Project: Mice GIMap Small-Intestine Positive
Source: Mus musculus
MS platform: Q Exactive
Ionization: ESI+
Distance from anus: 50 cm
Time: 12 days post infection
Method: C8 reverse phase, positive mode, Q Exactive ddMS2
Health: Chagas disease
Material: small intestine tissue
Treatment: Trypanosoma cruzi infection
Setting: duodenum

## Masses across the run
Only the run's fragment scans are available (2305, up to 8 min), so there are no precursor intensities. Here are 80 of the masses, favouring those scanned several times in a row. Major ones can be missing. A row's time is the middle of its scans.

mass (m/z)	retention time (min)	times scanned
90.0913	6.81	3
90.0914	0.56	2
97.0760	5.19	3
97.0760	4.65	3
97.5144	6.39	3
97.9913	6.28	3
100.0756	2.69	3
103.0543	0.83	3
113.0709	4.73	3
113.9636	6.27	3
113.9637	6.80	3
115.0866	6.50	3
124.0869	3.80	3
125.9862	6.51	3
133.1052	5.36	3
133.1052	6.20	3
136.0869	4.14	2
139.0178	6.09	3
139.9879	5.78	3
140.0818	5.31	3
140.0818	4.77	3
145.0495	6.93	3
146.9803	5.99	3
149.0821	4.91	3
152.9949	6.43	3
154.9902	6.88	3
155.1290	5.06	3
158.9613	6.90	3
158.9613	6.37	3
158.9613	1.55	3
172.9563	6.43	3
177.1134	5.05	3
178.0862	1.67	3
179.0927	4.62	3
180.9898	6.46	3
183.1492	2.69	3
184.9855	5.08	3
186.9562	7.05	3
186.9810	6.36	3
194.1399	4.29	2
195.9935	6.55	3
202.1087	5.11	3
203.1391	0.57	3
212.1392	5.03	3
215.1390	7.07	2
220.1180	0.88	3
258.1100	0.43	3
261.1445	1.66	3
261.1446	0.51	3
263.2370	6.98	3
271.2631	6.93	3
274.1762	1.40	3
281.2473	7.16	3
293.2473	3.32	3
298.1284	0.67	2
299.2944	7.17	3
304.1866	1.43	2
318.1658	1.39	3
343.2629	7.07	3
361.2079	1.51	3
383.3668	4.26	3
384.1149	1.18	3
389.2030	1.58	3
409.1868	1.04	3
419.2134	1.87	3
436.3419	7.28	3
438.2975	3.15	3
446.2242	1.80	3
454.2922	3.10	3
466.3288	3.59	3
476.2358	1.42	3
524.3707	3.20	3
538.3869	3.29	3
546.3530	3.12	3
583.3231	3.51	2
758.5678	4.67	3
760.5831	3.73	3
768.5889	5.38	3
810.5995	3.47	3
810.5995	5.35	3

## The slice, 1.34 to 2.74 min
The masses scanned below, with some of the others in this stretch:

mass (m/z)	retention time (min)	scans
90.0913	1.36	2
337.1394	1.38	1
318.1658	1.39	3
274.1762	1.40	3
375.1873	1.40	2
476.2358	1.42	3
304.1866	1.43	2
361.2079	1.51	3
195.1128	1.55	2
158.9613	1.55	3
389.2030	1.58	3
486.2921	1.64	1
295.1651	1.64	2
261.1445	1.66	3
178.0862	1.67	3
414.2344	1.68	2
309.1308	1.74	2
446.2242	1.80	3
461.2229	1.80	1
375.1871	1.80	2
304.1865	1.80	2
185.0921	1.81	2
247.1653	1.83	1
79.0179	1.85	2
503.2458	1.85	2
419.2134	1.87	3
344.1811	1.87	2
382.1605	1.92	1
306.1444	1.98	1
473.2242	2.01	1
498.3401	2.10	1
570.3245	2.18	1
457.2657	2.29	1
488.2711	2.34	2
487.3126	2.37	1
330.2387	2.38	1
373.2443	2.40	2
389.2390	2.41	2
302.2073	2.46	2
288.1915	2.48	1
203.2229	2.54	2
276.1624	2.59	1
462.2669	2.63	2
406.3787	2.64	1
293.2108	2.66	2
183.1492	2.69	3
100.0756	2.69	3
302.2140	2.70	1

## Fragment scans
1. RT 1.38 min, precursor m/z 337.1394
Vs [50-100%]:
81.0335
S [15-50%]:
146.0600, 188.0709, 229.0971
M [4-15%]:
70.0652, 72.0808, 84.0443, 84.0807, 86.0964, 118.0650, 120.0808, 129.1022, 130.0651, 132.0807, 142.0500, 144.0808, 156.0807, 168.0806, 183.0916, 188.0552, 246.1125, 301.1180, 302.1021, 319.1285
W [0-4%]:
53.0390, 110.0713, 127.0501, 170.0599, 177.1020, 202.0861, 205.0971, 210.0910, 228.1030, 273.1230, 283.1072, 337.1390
Likely formula C16H20N2O6 ([M+H]+, ion C16H21N2O6+). Estimated probability 0.92.
Chance of each structure for C16H20N2O6 [M+H]+: NC(Cc1cn(C2OC(CO)C(O)C2O)c2ccccc12)C(=O)O (in silico) (0.07) | NC(Cc1c[nH]c2ccccc12)C(=O)OC(C=O)C(O)C(O)CO (0.05) | O=C(CC(O)C(O)CO)NC(Cc1c[nH]c2ccccc12)C(=O)O (in silico) (0.03) | not listed (0.85)
Peak assignments: 70.0652 = C4H8N+ | 72.0808 = C4H10N+ | 81.0335 = C5H5O+ | 84.0443 = C4H6NO+ | 84.0807 = C5H10N+ | 86.0964 = C5H12N+ | 118.0650 = C8H8N+ | 120.0808 = C8H10N+ | 129.1022 = C6H13N2O+ | 130.0651 = C9H8N+ | 132.0807 = C9H10N+ | 142.0500 = C6H8NO3+ | 144.0808 = C10H10N+ | 146.0600 = C9H8NO+ | 156.0807 = C11H10N+ | 168.0806 = C12H10N+ | 183.0916 = C12H11N2+ | 188.0552 = C7H10NO5+ | 188.0709 = C11H10NO2+ | 229.0971 = C13H13N2O2+ | 246.1125 = C14H16NO3+ (C2H5NO3 lost) | 301.1180 = C16H17N2O4+ (2 H2O lost) | 302.1021 = C16H16NO5+ (H2O + NH3 lost) | 319.1285 = C16H19N2O5+ (H2O lost) | 337.1390 = precursor

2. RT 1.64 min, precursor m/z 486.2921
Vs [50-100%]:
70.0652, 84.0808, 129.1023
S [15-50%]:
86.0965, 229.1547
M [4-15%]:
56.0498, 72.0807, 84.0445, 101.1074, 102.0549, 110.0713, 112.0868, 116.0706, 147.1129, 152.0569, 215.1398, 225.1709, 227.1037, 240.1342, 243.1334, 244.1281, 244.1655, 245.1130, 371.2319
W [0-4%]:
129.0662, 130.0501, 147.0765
Likely formula C22H39N5O7 ([M+H]+, ion C22H40N5O7+). Estimated probability 0.95.
Peak assignments: 56.0498 = C3H6N+ | 70.0652 = C4H8N+ | 72.0807 = C4H10N+ | 84.0445 = C4H6NO+ | 84.0808 = C5H10N+ | 86.0965 = C5H12N+ | 101.1074 = C5H13N2+ | 102.0549 = C4H8NO2+ | 110.0713 = C5H8N3+ | 112.0868 = C5H10N3+ | 116.0706 = C5H10NO2+ | 129.1023 = C6H13N2O+ | 147.1129 = C6H15N2O2+ | 152.0569 = C5H6N5O+ | 215.1398 = C10H19N2O3+ | 225.1709 = C11H21N4O+ | 229.1547 = C11H21N2O3+ | 240.1342 = C11H18N3O3+ | 243.1334 = C11H19N2O4+ | 244.1655 = C11H22N3O3+ | 245.1130 = C10H17N2O5+

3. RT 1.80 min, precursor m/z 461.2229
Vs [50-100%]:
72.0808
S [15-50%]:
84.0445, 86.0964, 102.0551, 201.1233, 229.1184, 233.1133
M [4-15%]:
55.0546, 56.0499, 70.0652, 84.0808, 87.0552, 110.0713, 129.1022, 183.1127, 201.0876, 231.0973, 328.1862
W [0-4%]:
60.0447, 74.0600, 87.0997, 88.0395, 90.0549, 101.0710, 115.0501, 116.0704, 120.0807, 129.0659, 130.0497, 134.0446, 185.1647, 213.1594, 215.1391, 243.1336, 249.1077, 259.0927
Likely formula C19H32N4O9 ([M+H]+, ion C19H33N4O9+). Estimated probability 0.98.
Peak assignments: 55.0546 = C4H7+ | 56.0499 = C3H6N+ | 70.0652 = C4H8N+ | 72.0808 = C4H10N+ | 84.0445 = C4H6NO+ | 84.0808 = C5H10N+ | 86.0964 = C5H12N+ | 87.0552 = C3H7N2O+ | 102.0551 = C4H8NO2+ | 110.0713 = C5H8N3+ | 129.1022 = C6H13N2O+ | 183.1127 = C9H15N2O2+ | 201.0876 = C8H13N2O4+ | 201.1233 = C9H17N2O3+ | 229.1184 = C10H17N2O4+ | 231.0973 = C9H15N2O5+ | 233.1133 = C9H17N2O5+ | 328.1862 = C15H26N3O5+

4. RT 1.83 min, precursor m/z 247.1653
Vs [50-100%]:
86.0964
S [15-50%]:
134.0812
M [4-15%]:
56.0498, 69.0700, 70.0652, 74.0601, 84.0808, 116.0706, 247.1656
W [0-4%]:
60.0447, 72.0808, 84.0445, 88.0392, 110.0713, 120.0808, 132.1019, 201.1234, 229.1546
Likely formula C11H22N2O4 ([M+H]+, ion C11H23N2O4+). Estimated probability 0.99. Class: Carboxylic acids and derivatives.
Peak assignments: 56.0498 = C3H6N+ | 69.0700 = C5H9+ | 70.0652 = C4H8N+ | 74.0601 = C3H8NO+ | 84.0808 = C5H10N+ | 86.0964 = C5H12N+ | 116.0706 = C5H10NO2+ | 134.0812 = C5H12NO3+ | 247.1656 = precursor

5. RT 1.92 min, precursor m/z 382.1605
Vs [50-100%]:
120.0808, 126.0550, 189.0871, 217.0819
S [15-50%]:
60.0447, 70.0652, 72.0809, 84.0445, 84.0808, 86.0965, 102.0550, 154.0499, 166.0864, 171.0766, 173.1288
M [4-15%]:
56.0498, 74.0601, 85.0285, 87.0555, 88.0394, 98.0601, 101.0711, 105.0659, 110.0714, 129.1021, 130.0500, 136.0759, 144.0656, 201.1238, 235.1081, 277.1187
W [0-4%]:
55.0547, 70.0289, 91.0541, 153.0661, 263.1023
Likely formula C17H23N3O7 ([M+H]+, ion C17H24N3O7+). Estimated probability 0.98.
Chance of each structure for C17H23N3O7 [M+H]+: Ser-Glu-Phe, NC(CO)C(=O)NC(CCC(=O)O)C(=O)NC(Cc1ccccc1)C(=O)O (0.48) | not listed (0.52)
Peak assignments: 56.0498 = C3H6N+ | 60.0447 = C2H6NO+ | 70.0652 = C4H8N+ | 72.0809 = C4H10N+ | 74.0601 = C3H8NO+ | 84.0445 = C4H6NO+ | 84.0808 = C5H10N+ | 85.0285 = C4H5O2+ | 86.0965 = C5H12N+ | 87.0555 = C3H7N2O+ | 88.0394 = C3H6NO2+ | 98.0601 = C5H8NO+ | 101.0711 = C4H9N2O+ | 102.0550 = C4H8NO2+ | 105.0659 = C3H9N2O2+ | 110.0714 = C5H8N3+ | 120.0808 = C8H10N+ | 126.0550 = C6H8NO2+ | 129.1021 = C6H13N2O+ | 130.0500 = C5H8NO3+ | 136.0759 = C8H10NO+ | 144.0656 = C6H10NO3+ | 154.0499 = C7H8NO3+ | 166.0864 = C9H12NO2+ | 171.0766 = C7H11N2O3+ | 173.1288 = C8H17N2O2+ | 189.0871 = C7H13N2O4+ | 201.1238 = C9H17N2O3+ | 217.0819 = C8H13N2O5+ | 235.1081 = C12H15N2O3+ | 277.1187 = C14H17N2O4+

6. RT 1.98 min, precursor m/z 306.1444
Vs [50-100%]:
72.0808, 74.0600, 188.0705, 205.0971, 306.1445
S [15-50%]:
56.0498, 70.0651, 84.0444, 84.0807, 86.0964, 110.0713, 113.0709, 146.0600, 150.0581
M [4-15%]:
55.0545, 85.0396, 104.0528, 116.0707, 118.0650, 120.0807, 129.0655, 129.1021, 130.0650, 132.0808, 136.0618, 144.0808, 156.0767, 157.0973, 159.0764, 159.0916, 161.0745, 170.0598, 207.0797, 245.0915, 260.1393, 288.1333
Ion formula C15H20N3O4+; adduct and structure open. Another ion of the same compound would help confirm this. Estimated probability 0.95.
Peak assignments: 55.0545 = C4H7+ | 56.0498 = C3H6N+ | 70.0651 = C4H8N+ | 72.0808 = C4H10N+ | 74.0600 = C3H8NO+ | 84.0444 = C4H6NO+ | 84.0807 = C5H10N+ | 85.0396 = C3H5N2O+ | 86.0964 = C5H12N+ | 110.0713 = C5H8N3+ | 113.0709 = C5H9N2O+ | 116.0707 = C5H10NO2+ | 118.0650 = C8H8N+ | 120.0807 = C8H10N+ | 129.0655 = C5H9N2O2+ | 129.1021 = C6H13N2O+ | 130.0650 = C9H8N+ | 132.0808 = C9H10N+ | 144.0808 = C10H10N+ | 146.0600 = C9H8NO+ | 156.0767 = C6H10N3O2+ | 157.0973 = C7H13N2O2+ | 159.0764 = C6H11N2O3+ | 159.0916 = C10H11N2+ | 170.0598 = C11H8NO+ | 188.0705 = C11H10NO2+ | 205.0971 = C11H13N2O2+ | 207.0797 = C13H9N3+• | 245.0915 = C13H13N2O3+ (C2H7NO lost) | 260.1393 = C14H18N3O2+ (CH2O2 lost) | 288.1333 = C15H18N3O3+ (H2O lost) | 306.1445 = precursor

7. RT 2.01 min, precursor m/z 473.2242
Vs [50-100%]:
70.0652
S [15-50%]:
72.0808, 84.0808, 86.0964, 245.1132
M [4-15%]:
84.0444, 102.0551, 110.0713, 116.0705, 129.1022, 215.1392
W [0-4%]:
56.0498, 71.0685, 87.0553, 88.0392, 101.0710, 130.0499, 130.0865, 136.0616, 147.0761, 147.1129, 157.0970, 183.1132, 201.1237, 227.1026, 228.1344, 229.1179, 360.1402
Ion formula C20H33N4O9+; adduct and structure open. Estimated probability 0.99. Class: Polypeptides.
Peak assignments: 70.0652 = C4H8N+ | 72.0808 = C4H10N+ | 84.0444 = C4H6NO+ | 84.0808 = C5H10N+ | 86.0964 = C5H12N+ | 102.0551 = C4H8NO2+ | 110.0713 = C5H8N3+ | 116.0705 = C5H10NO2+ | 129.1022 = C6H13N2O+ | 215.1392 = C10H19N2O3+ | 245.1132 = C10H17N2O5+

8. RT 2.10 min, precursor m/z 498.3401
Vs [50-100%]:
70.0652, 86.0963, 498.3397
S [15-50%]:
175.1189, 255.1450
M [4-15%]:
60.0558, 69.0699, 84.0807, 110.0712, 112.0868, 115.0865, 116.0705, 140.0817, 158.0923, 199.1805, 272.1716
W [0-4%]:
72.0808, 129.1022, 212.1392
Ion formula C23H44N7O5+; adduct and structure open. Estimated probability 1.00.
Peak assignments: 69.0699 = C5H9+ | 70.0652 = C4H8N+ | 84.0807 = C5H10N+ | 86.0963 = C5H12N+ | 110.0712 = C5H8N3+ | 112.0868 = C5H10N3+ | 115.0865 = C5H11N2O+ | 116.0705 = C5H10NO2+ | 140.0817 = C6H10N3O+ | 158.0923 = C6H12N3O2+ | 175.1189 = C6H15N4O2+ | 199.1805 = C11H23N2O+ | 255.1450 = C11H19N4O3+ | 272.1716 = C11H22N5O3+ | 498.3397 = precursor

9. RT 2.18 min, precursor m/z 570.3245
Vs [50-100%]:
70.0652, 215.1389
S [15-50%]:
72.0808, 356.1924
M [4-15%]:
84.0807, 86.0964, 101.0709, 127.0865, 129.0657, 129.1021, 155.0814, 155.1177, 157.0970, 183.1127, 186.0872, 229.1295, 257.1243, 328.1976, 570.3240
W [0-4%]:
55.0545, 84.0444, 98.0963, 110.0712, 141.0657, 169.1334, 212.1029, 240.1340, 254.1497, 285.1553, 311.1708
Likely formula C25H43N7O8 ([M+H]+, ion C25H44N7O8+). Estimated probability 0.93.
Chance of each structure for C25H43N7O8 [M+H]+: CC(N)C(=O)NCC(=O)NCC(=O)NC(C)C(=O)NC(C(=O)N1CCCC1C(=O)NC(C(=O)O)C(C)C)C(C)C (in silico) (0.07) | CC(NC(=O)CN)C(=O)NCC(=O)NC(C)C(=O)NC(C(=O)N1CCCC1C(=O)NC(C(=O)O)C(C)C)C(C)C (in silico) (0.03) | not listed (0.90)
Peak assignments: 70.0652 = C4H8N+ | 72.0808 = C4H10N+ | 84.0807 = C5H10N+ | 86.0964 = C5H12N+ | 101.0709 = C4H9N2O+ | 127.0865 = C6H11N2O+ | 129.0657 = C5H9N2O2+ | 129.1021 = C6H13N2O+ | 155.0814 = C7H11N2O2+ | 155.1177 = C8H15N2O+ | 157.0970 = C7H13N2O2+ | 183.1127 = C9H15N2O2+ | 186.0872 = C7H12N3O3+ | 215.1389 = C10H19N2O3+ | 229.1295 = C9H17N4O3+ | 257.1243 = C10H17N4O4+ | 356.1924 = C15H26N5O5+ | 570.3240 = precursor

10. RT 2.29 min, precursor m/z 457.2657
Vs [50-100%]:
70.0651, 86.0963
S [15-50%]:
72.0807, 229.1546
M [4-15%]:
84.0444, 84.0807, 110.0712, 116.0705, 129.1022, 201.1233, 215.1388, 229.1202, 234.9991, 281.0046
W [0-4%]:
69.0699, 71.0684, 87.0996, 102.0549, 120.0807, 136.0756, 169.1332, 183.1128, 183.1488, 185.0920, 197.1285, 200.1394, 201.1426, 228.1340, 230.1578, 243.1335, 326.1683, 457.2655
Likely formula C21H36N4O7 ([M+H]+, ion C21H37N4O7+). Estimated probability 0.96.
Peak assignments: 70.0651 = C4H8N+ | 72.0807 = C4H10N+ | 84.0444 = C4H6NO+ | 84.0807 = C5H10N+ | 86.0963 = C5H12N+ | 110.0712 = C5H8N3+ | 116.0705 = C5H10NO2+ | 129.1022 = C6H13N2O+ | 201.1233 = C9H17N2O3+ | 215.1388 = C10H19N2O3+ | 229.1546 = C11H21N2O3+ | 457.2655 = precursor

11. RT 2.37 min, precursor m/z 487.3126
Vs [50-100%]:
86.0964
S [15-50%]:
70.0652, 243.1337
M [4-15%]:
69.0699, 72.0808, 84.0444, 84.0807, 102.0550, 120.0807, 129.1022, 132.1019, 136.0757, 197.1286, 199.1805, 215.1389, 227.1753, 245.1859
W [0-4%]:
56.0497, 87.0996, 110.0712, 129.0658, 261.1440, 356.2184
Likely formula C23H42N4O7 ([M+H]+, ion C23H43N4O7+). Estimated probability 0.94.
Peak assignments: 69.0699 = C5H9+ | 70.0652 = C4H8N+ | 72.0808 = C4H10N+ | 84.0444 = C4H6NO+ | 84.0807 = C5H10N+ | 86.0964 = C5H12N+ | 102.0550 = C4H8NO2+ | 120.0807 = C8H10N+ | 129.1022 = C6H13N2O+ | 132.1019 = C6H14NO2+ | 136.0757 = C8H10NO+ | 197.1286 = C10H17N2O2+ | 199.1805 = C11H23N2O+ | 215.1389 = C10H19N2O3+ | 227.1753 = C12H23N2O2+ | 243.1337 = C11H19N2O4+ | 245.1859 = C12H25N2O3+

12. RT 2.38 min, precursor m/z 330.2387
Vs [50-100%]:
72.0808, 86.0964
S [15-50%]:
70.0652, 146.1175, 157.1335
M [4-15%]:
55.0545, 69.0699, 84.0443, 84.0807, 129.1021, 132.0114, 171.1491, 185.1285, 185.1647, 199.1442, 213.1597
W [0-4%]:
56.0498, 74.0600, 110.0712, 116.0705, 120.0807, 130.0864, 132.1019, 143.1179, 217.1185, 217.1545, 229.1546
Likely formula C16H31N3O4 ([M+H]+, ion C16H32N3O4+). Estimated probability 0.99. Class: Polypeptides.
Peak assignments: 55.0545 = C4H7+ | 69.0699 = C5H9+ | 70.0652 = C4H8N+ | 72.0808 = C4H10N+ | 84.0443 = C4H6NO+ | 84.0807 = C5H10N+ | 86.0964 = C5H12N+ | 129.1021 = C6H13N2O+ | 146.1175 = C7H16NO2+ | 157.1335 = C8H17N2O+ | 171.1491 = C9H19N2O+ | 185.1285 = C9H17N2O2+ | 185.1647 = C10H21N2O+ | 199.1442 = C10H19N2O2+ | 213.1597 = C11H21N2O2+

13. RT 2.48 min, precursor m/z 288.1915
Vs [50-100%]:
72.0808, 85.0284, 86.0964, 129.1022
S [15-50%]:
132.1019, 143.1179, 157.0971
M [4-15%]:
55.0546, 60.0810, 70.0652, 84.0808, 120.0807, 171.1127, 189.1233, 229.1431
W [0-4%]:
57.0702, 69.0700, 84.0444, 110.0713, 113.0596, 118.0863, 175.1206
Likely formula C13H25N3O4 ([M+H]+, ion C13H26N3O4+). This scan alone may not settle the call. Estimated probability 0.80.
Peak assignments: 55.0546 = C4H7+ | 60.0810 = C3H10N+ | 70.0652 = C4H8N+ | 72.0808 = C4H10N+ | 84.0808 = C5H10N+ | 85.0284 = C4H5O2+ | 86.0964 = C5H12N+ | 120.0807 = C8H10N+ | 129.1022 = C6H13N2O+ | 132.1019 = C6H14NO2+ | 143.1179 = C7H15N2O+ | 157.0971 = C7H13N2O2+ | 171.1127 = C8H15N2O2+ | 189.1233 = C8H17N2O3+ (C5H9NO lost) | 229.1431 = C12H21O4+ (CH5N3 lost)

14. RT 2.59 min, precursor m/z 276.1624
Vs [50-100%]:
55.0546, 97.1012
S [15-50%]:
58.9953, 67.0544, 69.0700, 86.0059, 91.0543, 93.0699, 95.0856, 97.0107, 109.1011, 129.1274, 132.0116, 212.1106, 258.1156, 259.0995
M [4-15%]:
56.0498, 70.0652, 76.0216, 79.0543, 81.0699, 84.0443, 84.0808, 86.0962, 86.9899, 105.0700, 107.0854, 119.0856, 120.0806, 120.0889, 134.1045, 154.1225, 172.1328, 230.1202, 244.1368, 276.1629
Likely formula C13H25NO3S ([M+H]+, ion C13H26NO3S+). Estimated probability 0.86.
Peak assignments: 55.0546 = C4H7+ | 56.0498 = C3H6N+ | 58.9953 = C2H3S+ | 67.0544 = C5H7+ | 69.0700 = C5H9+ | 70.0652 = C4H8N+ | 76.0216 = C2H6NS+ | 79.0543 = C6H7+ | 81.0699 = C6H9+ | 84.0443 = C4H6NO+ | 84.0808 = C5H10N+ | 86.0059 = C3H4NS+ | 86.0962 = C5H12N+ | 86.9899 = C3H3OS+ | 91.0543 = C7H7+ | 93.0699 = C7H9+ | 95.0856 = C7H11+ | 97.0107 = C5H5S+ | 97.1012 = C7H13+ | 105.0700 = C8H9+ | 107.0854 = C8H11+ | 109.1011 = C8H13+ | 119.0856 = C9H11+ | 120.0806 = C8H10N+ | 129.1274 = C8H17O+ | 132.0116 = C4H6NO2S+ | 154.1225 = C9H16NO+ | 172.1328 = C9H18NO2+ | 212.1106 = C11H18NOS+ | 230.1202 = C11H20NO2S+ (C2H6O lost) | 244.1368 = C12H22NO2S+ (CH4O lost) | 276.1629 = precursor

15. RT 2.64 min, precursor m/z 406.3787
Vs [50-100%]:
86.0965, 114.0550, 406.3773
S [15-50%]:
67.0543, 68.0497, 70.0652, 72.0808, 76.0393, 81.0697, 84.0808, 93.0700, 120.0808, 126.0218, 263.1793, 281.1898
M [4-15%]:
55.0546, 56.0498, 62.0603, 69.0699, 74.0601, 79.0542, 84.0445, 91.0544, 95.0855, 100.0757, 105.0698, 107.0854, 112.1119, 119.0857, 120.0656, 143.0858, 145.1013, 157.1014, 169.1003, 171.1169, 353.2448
Tentative composition C25H48N3O+. Estimated probability 0.62.
Peak assignments: 55.0546 = C4H7+ | 56.0498 = C3H6N+ | 62.0603 = C2H8NO+ | 67.0543 = C5H7+ | 68.0497 = C4H6N+ | 69.0699 = C5H9+ | 70.0652 = C4H8N+ | 72.0808 = C4H10N+ | 74.0601 = C3H8NO+ | 79.0542 = C6H7+ | 81.0697 = C6H9+ | 84.0445 = C4H6NO+ | 84.0808 = C5H10N+ | 86.0965 = C5H12N+ | 91.0544 = C7H7+ | 93.0700 = C7H9+ | 95.0855 = C7H11+ | 100.0757 = C5H10NO+ | 105.0698 = C8H9+ | 107.0854 = C8H11+ | 112.1119 = C7H14N+ | 119.0857 = C9H11+ | 120.0808 = C8H10N+ | 143.0858 = C11H11+ | 145.1013 = C11H13+ | 157.1014 = C12H13+ | 169.1003 = C13H13+ | 171.1169 = C13H15+ | 406.3773 = precursor

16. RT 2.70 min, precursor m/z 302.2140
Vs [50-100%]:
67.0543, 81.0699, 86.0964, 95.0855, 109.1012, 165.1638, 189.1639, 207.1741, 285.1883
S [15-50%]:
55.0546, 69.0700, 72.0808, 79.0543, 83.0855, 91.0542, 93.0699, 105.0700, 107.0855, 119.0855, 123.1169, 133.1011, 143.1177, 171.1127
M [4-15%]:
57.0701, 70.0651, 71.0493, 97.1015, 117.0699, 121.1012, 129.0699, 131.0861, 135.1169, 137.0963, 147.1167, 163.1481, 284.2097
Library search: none. Candidate ion formulas, none certain: C16H32NO2S+ 0.69. Under C16H32NO2S+: assigned ions: 285.1883 C16H29O2S+, 207.1741 C14H23O+, 189.1639 C14H21+, 165.1638 C12H21+, 163.1481 C12H19+, 147.1167 C11H15+, 137.0963 C9H13O+, 135.1169 C10H15+, 133.1011 C10H13+, 131.0861 C10H11+, 129.0699 C10H9+, 123.1169 C9H15+, 121.1012 C9H13+, 119.0855 C9H11+, 117.0699 C9H9+, 109.1012 C8H13+, 107.0855 C8H11+, 105.0700 C8H9+, 97.1015 C7H13+, 95.0855 C7H11+, 93.0699 C7H9+, 91.0542 C7H7+, 86.0964 C5H12N+, 83.0855 C6H11+, 81.0699 C6H9+, 79.0543 C6H7+, 72.0808 C4H10N+, 71.0493 C4H7O+, 70.0651 C4H8N+, 69.0700 C5H9+, 67.0543 C5H7+, 57.0701 C4H9+, 55.0546 C4H7+. Precursor loses NH3 to 285.1883.

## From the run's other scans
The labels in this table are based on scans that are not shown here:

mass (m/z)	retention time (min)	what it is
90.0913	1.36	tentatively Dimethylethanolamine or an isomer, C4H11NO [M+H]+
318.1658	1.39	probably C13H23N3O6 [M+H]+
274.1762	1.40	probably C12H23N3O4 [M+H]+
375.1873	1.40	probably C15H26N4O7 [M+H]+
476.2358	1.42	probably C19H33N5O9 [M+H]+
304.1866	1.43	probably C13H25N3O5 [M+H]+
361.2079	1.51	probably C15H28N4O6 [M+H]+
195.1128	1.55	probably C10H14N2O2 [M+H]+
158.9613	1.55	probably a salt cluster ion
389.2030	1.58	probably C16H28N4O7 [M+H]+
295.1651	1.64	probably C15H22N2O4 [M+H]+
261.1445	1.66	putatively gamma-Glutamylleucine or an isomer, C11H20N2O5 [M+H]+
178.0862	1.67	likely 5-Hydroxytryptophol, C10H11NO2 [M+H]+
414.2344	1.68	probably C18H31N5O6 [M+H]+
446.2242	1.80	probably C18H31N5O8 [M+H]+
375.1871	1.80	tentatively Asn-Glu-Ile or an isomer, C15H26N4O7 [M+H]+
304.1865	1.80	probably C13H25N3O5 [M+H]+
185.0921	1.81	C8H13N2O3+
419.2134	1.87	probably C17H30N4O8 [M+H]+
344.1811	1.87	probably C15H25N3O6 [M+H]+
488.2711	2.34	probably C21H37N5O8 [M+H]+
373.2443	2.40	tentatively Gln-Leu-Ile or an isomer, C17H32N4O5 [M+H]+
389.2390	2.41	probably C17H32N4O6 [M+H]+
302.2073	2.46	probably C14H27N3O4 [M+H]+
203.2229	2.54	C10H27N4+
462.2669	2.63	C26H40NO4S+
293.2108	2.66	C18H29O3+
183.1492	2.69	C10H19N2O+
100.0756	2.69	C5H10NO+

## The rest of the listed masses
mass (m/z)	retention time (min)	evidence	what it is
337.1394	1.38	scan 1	probably C16H20N2O6 [M+H]+
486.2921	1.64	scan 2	probably C22H39N5O7 [M+H]+
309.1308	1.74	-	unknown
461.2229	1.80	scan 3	probably C19H32N4O9 [M+H]+
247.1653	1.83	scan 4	probably C11H22N2O4 [M+H]+
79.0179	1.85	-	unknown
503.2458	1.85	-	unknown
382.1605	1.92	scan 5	probably C17H23N3O7 [M+H]+
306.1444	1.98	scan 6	probably C15H20N3O4+
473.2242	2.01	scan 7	C20H33N4O9+
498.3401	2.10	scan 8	C23H44N7O5+
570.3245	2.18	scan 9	probably C25H43N7O8 [M+H]+
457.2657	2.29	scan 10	probably C21H36N4O7 [M+H]+
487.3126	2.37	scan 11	probably C23H42N4O7 [M+H]+
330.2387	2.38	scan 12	probably C16H31N3O4 [M+H]+
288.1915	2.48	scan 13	probably C13H25N3O4 [M+H]+
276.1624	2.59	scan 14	probably C13H25NO3S [M+H]+
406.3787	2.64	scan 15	tentatively C25H48N3O+
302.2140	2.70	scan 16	unknown